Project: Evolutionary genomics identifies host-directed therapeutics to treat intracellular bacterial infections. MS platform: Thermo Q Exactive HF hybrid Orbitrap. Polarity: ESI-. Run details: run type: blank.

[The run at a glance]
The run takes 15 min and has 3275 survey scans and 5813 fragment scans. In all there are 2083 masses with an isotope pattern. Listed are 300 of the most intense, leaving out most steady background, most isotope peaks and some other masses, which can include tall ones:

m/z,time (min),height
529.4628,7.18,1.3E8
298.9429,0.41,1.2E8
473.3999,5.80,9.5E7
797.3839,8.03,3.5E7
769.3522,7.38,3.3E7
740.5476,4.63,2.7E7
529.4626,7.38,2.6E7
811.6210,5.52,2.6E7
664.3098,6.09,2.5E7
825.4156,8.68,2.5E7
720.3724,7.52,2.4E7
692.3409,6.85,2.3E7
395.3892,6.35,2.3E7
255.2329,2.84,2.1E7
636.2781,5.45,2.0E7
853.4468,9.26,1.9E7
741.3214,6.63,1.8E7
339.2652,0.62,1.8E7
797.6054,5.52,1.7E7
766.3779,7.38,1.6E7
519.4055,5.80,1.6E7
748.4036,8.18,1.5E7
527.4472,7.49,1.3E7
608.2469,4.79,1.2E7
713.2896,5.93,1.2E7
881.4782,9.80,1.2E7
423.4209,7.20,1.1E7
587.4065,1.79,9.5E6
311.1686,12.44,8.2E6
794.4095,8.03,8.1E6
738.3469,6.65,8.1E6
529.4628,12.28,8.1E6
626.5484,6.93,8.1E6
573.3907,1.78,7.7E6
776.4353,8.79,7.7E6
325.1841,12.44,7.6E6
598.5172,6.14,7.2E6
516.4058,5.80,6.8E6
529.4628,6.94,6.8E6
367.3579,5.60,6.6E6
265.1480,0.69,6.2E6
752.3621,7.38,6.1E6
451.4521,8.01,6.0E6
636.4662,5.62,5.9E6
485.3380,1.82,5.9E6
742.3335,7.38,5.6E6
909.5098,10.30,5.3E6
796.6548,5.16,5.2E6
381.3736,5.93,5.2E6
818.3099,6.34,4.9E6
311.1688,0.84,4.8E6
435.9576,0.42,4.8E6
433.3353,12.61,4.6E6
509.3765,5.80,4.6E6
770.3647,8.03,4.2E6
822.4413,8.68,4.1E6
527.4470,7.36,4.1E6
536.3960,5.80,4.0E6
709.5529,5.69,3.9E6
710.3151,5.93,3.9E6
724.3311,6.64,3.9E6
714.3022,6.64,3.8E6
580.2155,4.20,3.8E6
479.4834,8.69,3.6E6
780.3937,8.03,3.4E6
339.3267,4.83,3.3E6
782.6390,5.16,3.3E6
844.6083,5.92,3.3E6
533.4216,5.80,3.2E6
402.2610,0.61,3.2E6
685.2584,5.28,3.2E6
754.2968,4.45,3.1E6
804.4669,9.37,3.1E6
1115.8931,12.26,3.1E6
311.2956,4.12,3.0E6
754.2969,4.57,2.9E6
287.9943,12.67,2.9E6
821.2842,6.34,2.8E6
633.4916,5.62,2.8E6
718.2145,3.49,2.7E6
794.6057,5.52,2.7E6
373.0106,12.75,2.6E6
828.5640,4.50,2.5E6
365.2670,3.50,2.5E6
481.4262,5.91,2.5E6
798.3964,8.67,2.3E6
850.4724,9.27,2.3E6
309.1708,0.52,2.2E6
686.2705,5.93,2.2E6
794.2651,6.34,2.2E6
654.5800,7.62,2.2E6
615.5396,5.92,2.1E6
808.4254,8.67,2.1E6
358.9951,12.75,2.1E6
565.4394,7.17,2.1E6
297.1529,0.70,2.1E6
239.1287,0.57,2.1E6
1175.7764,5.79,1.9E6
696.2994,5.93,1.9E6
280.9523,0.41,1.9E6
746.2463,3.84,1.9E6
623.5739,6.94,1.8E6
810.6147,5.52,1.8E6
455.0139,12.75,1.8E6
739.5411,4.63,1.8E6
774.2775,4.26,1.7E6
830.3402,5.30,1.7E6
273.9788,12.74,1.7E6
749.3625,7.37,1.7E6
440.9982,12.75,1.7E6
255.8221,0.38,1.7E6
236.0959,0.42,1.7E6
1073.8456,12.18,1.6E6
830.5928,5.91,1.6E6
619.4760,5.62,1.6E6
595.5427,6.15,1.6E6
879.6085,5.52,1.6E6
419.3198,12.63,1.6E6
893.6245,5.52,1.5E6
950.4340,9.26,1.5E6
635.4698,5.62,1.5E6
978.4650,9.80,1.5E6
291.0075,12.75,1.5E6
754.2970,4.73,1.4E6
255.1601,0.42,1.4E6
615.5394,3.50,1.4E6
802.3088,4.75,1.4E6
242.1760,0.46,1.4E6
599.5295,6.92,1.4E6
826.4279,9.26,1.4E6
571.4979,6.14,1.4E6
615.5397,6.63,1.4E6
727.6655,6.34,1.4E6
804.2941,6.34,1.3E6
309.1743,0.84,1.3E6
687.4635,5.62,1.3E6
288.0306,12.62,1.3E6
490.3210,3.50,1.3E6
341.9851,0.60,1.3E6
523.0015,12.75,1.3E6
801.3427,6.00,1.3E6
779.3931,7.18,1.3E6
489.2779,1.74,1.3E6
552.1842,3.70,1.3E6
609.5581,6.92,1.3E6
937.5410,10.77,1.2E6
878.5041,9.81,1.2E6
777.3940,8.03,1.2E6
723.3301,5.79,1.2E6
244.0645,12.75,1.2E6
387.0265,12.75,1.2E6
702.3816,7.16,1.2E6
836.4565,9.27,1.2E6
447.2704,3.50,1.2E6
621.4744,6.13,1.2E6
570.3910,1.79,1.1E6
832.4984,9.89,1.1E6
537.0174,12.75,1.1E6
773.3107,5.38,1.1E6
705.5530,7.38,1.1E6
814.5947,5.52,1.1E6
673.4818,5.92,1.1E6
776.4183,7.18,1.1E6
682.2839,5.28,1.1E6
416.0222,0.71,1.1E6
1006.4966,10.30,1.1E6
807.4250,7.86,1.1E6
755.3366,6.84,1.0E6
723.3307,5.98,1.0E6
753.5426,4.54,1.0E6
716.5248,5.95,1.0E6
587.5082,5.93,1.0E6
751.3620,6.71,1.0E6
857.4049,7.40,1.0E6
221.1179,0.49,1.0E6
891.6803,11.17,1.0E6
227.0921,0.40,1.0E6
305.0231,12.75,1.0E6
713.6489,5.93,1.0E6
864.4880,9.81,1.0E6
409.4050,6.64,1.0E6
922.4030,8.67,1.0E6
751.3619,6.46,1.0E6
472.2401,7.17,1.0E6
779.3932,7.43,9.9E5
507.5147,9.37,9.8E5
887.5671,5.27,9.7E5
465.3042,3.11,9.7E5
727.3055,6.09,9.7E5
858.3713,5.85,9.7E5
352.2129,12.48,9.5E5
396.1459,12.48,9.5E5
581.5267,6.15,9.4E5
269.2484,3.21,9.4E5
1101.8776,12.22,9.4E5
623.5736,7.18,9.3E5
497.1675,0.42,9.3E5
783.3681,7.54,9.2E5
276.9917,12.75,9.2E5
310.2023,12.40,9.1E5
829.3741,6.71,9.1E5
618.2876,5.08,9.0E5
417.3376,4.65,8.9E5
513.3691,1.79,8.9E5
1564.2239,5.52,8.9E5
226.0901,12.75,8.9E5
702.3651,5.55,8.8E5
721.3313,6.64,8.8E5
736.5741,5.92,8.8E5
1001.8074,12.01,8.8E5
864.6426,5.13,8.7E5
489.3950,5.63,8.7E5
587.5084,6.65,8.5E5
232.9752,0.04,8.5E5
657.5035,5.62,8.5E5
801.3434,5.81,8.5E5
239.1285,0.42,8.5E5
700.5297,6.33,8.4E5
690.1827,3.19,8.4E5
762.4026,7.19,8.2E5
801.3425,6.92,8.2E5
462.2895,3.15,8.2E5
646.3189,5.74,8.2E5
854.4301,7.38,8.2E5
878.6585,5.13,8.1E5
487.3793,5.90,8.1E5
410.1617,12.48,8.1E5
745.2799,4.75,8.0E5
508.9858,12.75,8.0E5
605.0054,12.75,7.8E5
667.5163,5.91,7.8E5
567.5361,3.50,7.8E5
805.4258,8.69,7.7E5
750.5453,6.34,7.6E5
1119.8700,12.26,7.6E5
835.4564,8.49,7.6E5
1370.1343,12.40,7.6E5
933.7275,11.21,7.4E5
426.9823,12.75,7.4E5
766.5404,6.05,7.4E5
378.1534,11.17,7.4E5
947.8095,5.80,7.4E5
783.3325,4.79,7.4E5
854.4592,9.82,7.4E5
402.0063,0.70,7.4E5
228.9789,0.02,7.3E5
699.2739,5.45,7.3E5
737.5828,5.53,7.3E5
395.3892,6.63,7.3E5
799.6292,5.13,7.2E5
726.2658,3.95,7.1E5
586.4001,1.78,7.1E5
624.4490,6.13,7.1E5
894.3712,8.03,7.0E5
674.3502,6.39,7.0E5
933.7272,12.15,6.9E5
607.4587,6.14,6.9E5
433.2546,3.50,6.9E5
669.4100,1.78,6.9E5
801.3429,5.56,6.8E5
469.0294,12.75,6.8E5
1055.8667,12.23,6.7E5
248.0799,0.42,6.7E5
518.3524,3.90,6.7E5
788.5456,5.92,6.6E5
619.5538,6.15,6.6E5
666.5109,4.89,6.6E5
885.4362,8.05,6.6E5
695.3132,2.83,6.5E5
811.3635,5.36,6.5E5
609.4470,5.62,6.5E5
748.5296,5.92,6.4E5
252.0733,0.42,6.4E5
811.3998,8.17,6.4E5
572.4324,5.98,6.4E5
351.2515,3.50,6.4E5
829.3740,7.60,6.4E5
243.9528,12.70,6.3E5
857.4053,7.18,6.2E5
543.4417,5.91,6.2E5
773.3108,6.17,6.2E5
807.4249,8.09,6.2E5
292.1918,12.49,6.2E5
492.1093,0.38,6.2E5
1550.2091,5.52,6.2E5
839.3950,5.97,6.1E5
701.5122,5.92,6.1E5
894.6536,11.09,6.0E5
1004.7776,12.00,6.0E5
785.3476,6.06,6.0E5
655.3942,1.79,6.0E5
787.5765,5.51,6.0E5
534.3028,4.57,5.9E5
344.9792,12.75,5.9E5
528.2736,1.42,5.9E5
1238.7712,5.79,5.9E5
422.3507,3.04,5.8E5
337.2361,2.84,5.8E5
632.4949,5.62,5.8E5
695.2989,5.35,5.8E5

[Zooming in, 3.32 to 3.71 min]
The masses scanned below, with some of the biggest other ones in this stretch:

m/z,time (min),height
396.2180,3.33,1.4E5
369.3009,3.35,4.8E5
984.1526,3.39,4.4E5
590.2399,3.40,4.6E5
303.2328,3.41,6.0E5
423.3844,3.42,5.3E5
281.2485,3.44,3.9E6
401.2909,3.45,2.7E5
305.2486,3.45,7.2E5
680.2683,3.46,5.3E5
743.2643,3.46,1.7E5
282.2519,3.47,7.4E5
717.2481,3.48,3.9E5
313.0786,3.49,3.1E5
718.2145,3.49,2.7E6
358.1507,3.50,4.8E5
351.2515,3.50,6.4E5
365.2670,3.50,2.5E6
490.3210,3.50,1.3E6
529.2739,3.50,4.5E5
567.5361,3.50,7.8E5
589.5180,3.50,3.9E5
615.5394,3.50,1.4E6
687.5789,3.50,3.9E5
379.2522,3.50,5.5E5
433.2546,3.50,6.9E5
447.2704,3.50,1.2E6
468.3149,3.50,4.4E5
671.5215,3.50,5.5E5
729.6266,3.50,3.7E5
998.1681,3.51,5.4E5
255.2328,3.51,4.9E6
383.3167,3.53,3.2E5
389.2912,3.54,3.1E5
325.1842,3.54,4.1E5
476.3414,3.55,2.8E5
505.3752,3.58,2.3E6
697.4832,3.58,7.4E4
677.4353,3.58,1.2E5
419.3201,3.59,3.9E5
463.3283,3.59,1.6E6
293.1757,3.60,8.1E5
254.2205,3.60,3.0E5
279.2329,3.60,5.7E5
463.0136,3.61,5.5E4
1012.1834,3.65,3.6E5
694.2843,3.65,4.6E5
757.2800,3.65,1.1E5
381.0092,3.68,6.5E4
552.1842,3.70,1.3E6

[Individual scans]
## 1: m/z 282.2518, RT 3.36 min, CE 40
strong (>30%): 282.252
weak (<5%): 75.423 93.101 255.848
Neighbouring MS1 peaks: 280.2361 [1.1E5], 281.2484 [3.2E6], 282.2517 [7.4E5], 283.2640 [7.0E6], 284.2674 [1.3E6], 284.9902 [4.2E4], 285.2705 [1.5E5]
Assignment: Best ion formula, uncertain: C18H33O2-. What was isolated is the M+1 isotope of that ion.

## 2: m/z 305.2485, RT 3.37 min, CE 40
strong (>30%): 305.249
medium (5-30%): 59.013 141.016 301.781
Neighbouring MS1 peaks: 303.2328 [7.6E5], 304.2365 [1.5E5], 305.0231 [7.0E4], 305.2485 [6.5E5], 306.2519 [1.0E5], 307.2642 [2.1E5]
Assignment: Best ion formula, uncertain: C20H33O2-.

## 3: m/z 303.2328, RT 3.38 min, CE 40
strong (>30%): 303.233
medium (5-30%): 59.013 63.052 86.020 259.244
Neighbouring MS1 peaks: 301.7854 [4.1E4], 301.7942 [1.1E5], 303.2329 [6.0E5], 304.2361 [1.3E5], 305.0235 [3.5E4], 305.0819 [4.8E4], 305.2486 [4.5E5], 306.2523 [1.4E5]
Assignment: C20H31O2-; most likely C20H32O2 as [M-H]-. No structure assigned.

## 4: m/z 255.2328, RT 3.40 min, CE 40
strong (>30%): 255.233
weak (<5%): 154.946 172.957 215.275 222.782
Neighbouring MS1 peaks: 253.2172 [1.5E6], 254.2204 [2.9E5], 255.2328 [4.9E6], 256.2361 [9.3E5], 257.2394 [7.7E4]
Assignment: Best ion formula, uncertain: C16H31O2-.

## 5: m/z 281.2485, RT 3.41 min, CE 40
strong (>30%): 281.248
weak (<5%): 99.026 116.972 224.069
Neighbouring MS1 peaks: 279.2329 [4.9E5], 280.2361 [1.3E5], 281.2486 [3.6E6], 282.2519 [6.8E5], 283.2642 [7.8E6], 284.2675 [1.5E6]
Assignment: Best ion formula, uncertain: C18H33O2-.

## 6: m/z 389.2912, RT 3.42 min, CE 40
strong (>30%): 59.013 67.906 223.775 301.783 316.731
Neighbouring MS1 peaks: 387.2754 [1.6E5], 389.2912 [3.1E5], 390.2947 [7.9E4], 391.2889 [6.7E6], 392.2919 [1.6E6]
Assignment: Best ion formula, uncertain: C21H41O6-. This ion alone may not settle the call. Much of the strong signal is not assigned to this ion.

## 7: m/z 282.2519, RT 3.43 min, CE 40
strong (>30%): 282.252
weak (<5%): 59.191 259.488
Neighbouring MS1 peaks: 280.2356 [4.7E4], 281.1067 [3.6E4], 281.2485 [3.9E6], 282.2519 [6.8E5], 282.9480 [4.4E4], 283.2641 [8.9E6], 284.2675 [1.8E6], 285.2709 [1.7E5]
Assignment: Best ion formula, uncertain: C18H33O2-. What was isolated is the M+1 isotope of that ion.

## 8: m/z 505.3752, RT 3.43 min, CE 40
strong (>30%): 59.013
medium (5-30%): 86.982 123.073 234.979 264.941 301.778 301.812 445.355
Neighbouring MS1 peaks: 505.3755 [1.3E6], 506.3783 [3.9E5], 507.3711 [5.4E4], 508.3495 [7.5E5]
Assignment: Precursor loses C2H4O2 to 445.355. Ranked ion formulas (unconfirmed): C28H49N4O4- 0.09. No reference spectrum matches.

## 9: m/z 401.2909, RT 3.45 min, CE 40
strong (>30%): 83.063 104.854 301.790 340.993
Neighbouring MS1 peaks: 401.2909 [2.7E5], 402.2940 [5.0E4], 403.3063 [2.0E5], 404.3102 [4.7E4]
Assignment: Best ion formula, uncertain: C22H41O6-. A better scan would help confirm this. Much of the strong signal is not assigned to this ion.

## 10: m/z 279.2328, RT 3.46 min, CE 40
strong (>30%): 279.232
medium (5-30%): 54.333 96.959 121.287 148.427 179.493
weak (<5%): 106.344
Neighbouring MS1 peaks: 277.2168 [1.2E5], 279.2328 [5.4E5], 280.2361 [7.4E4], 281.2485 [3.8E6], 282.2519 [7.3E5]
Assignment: Best ion formula, uncertain: C18H31O2-. A better scan would help confirm this.

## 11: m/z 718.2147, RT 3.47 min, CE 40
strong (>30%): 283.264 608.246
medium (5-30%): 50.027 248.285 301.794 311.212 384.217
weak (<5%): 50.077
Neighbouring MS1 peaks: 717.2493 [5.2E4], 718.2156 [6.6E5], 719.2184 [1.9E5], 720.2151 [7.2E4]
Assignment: Ranked ion formulas (unconfirmed): C29H42N3O14P2- 0.35. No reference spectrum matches.

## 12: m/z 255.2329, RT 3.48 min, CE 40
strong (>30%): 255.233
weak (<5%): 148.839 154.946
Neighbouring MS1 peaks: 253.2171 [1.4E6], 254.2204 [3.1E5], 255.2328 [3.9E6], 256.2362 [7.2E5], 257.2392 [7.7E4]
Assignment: Best ion formula, uncertain: C16H31O2-. A better scan would help confirm this.

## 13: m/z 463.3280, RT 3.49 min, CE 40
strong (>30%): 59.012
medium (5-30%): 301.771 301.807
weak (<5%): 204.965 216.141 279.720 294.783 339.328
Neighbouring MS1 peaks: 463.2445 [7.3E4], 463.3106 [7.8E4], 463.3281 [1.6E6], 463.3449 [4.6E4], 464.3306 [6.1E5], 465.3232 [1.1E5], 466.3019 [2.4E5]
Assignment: Best ion formula, uncertain: C24H47O8-. A better scan would help confirm this.

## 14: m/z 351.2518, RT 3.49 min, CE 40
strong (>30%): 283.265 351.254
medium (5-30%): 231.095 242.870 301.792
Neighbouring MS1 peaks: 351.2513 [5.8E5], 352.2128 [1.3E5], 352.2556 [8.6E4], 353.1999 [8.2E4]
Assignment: Composition C19H36NaO4-; not identified further. Confidence 0.98. Likely class: Fatty Acyls. This ion alone may not settle the call.
Annotated peaks:
351.254 C19H36NaO4- precursor
283.265 C18H35O2- loss of CHNaO2

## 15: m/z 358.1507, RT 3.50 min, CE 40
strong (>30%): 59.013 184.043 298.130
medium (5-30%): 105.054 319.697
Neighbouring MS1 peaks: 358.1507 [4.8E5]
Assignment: Best ion formula, uncertain: C16H24NO8-.

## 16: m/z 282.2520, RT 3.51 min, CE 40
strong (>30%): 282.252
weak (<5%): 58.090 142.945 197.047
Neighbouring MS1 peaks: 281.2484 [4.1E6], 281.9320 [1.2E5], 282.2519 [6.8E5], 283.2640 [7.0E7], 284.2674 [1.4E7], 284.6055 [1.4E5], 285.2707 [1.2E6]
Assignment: Best ion formula, uncertain: C18H33O2-. What was isolated is the M+1 isotope of that ion.

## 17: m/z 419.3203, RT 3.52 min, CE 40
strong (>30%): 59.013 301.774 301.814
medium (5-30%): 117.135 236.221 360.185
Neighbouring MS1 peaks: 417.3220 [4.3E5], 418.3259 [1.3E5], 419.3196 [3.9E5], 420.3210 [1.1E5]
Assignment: Best ion formula, uncertain: C23H45O6-. What was isolated is the M+2 isotope of that ion.

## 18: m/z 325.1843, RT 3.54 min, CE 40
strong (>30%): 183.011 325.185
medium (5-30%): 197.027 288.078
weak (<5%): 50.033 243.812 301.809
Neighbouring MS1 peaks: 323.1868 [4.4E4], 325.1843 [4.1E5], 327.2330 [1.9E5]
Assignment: [M-H]- of C18H30O3S; a weak lead is Dodecylbenzenesulfonic acid, CCCCCCCCCCCCc1ccc(S(=O)(=O)O)cc1 or something close to it.

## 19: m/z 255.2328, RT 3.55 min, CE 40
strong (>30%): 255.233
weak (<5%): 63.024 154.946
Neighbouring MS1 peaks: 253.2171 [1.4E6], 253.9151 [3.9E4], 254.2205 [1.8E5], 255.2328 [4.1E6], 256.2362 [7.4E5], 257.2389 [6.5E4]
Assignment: Best ion formula, uncertain: C16H31O2-. A better scan would help confirm this.

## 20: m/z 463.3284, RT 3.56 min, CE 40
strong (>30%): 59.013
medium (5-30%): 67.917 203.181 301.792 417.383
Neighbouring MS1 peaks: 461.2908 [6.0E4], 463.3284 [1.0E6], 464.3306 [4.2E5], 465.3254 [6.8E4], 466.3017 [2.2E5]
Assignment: Best ion formula, uncertain: C24H47O8-. A better scan would help confirm this.

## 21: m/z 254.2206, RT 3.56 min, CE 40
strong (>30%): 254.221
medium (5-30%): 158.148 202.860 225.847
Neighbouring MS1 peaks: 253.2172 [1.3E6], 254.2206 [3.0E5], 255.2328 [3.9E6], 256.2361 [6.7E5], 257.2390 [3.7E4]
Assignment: Best ion formula, uncertain: C16H29O2-. What was isolated is the M+1 isotope of that ion.

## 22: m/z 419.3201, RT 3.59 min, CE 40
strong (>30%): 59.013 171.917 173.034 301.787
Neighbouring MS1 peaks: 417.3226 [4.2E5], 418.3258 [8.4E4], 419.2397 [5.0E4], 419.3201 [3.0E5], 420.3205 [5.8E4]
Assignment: Best ion formula, uncertain: C23H45O6-. What was isolated is the M+2 isotope of that ion.

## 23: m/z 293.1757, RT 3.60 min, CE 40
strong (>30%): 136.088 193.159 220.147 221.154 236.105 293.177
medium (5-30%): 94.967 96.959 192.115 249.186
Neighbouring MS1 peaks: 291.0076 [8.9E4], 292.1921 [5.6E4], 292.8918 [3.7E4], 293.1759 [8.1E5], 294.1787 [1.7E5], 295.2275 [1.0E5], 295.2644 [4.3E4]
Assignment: Precursor loses CO2 to 249.186. No formula scored well. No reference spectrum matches.

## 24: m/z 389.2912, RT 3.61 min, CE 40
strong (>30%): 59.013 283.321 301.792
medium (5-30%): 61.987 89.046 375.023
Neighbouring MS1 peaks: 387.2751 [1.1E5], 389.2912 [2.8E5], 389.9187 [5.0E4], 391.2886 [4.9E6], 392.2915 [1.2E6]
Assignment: Best ion formula, uncertain: C21H41O6-. This ion alone may not settle the call. Much of the strong signal is not assigned to this ion.

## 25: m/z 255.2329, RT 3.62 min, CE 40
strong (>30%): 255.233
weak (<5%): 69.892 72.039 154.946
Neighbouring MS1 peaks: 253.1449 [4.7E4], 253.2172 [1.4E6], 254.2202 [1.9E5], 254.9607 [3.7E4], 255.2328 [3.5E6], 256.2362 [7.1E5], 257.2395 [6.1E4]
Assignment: Best ion formula, uncertain: C16H31O2-.

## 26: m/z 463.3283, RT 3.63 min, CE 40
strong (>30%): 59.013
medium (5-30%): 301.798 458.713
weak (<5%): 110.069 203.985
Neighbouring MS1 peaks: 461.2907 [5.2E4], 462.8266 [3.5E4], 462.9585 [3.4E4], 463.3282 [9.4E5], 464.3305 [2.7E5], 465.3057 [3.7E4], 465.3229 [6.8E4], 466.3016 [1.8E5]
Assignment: Best ion formula, uncertain: C24H47O8-. A better scan would help confirm this.

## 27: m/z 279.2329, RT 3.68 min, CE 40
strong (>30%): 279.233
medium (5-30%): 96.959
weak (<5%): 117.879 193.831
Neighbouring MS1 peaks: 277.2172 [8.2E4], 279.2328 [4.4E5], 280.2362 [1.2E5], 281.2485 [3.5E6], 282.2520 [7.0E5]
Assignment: Best ion formula, uncertain: C18H31O2-.

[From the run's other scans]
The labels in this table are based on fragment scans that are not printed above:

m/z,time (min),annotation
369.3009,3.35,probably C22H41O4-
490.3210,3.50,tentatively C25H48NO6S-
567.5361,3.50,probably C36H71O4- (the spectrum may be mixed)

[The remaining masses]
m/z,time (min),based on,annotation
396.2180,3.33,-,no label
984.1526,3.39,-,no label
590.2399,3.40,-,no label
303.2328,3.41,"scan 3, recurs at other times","probably C20H32O2 [M-H]- (perhaps background, or a peak's tail)"
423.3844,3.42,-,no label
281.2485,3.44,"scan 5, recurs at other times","tentatively C18H33O2- (perhaps background, or a peak's tail)"
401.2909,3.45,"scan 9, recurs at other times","tentatively C22H41O6- (the spectrum may be mixed) (perhaps background, or a peak's tail)"
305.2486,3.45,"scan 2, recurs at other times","tentatively C20H33O2- (perhaps background, or a peak's tail)"
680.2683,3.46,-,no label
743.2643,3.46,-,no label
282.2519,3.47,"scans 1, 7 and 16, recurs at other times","perhaps an isotope peak of C18H33O2- (perhaps background, or a peak's tail)"
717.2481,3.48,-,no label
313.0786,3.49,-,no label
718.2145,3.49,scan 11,no label
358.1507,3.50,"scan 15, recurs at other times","tentatively C16H24NO8- (perhaps background, or a peak's tail)"
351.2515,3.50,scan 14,probably C19H36NaO4-
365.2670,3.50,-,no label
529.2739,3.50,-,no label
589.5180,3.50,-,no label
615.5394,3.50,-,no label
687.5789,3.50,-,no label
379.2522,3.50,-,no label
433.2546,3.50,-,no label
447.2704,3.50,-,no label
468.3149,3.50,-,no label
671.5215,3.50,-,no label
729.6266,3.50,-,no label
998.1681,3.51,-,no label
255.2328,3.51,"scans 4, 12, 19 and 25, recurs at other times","tentatively C16H31O2- (perhaps background, or a peak's tail)"
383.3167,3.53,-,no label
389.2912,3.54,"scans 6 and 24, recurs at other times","tentatively C21H41O6- (the spectrum may be mixed) (perhaps background, or a peak's tail)"
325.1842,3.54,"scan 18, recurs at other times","tentatively Dodecylbenzenesulfonic acid or an isomer, C18H30O3S [M-H]-, usually a lab contaminant (perhaps background, or a peak's tail)"
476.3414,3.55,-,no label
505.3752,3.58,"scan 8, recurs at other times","no label (perhaps background, or a peak's tail)"
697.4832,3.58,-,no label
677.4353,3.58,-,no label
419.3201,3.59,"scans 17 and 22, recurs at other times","perhaps an isotope peak of C23H45O6- (perhaps background, or a peak's tail)"
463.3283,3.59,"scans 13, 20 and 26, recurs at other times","tentatively C24H47O8- (perhaps background, or a peak's tail)"
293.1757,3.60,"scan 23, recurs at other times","no label (perhaps background, or a peak's tail)"
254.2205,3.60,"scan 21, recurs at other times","perhaps an isotope peak of C16H29O2- (perhaps background, or a peak's tail)"
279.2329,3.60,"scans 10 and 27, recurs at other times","tentatively C18H31O2- (perhaps background, or a peak's tail)"
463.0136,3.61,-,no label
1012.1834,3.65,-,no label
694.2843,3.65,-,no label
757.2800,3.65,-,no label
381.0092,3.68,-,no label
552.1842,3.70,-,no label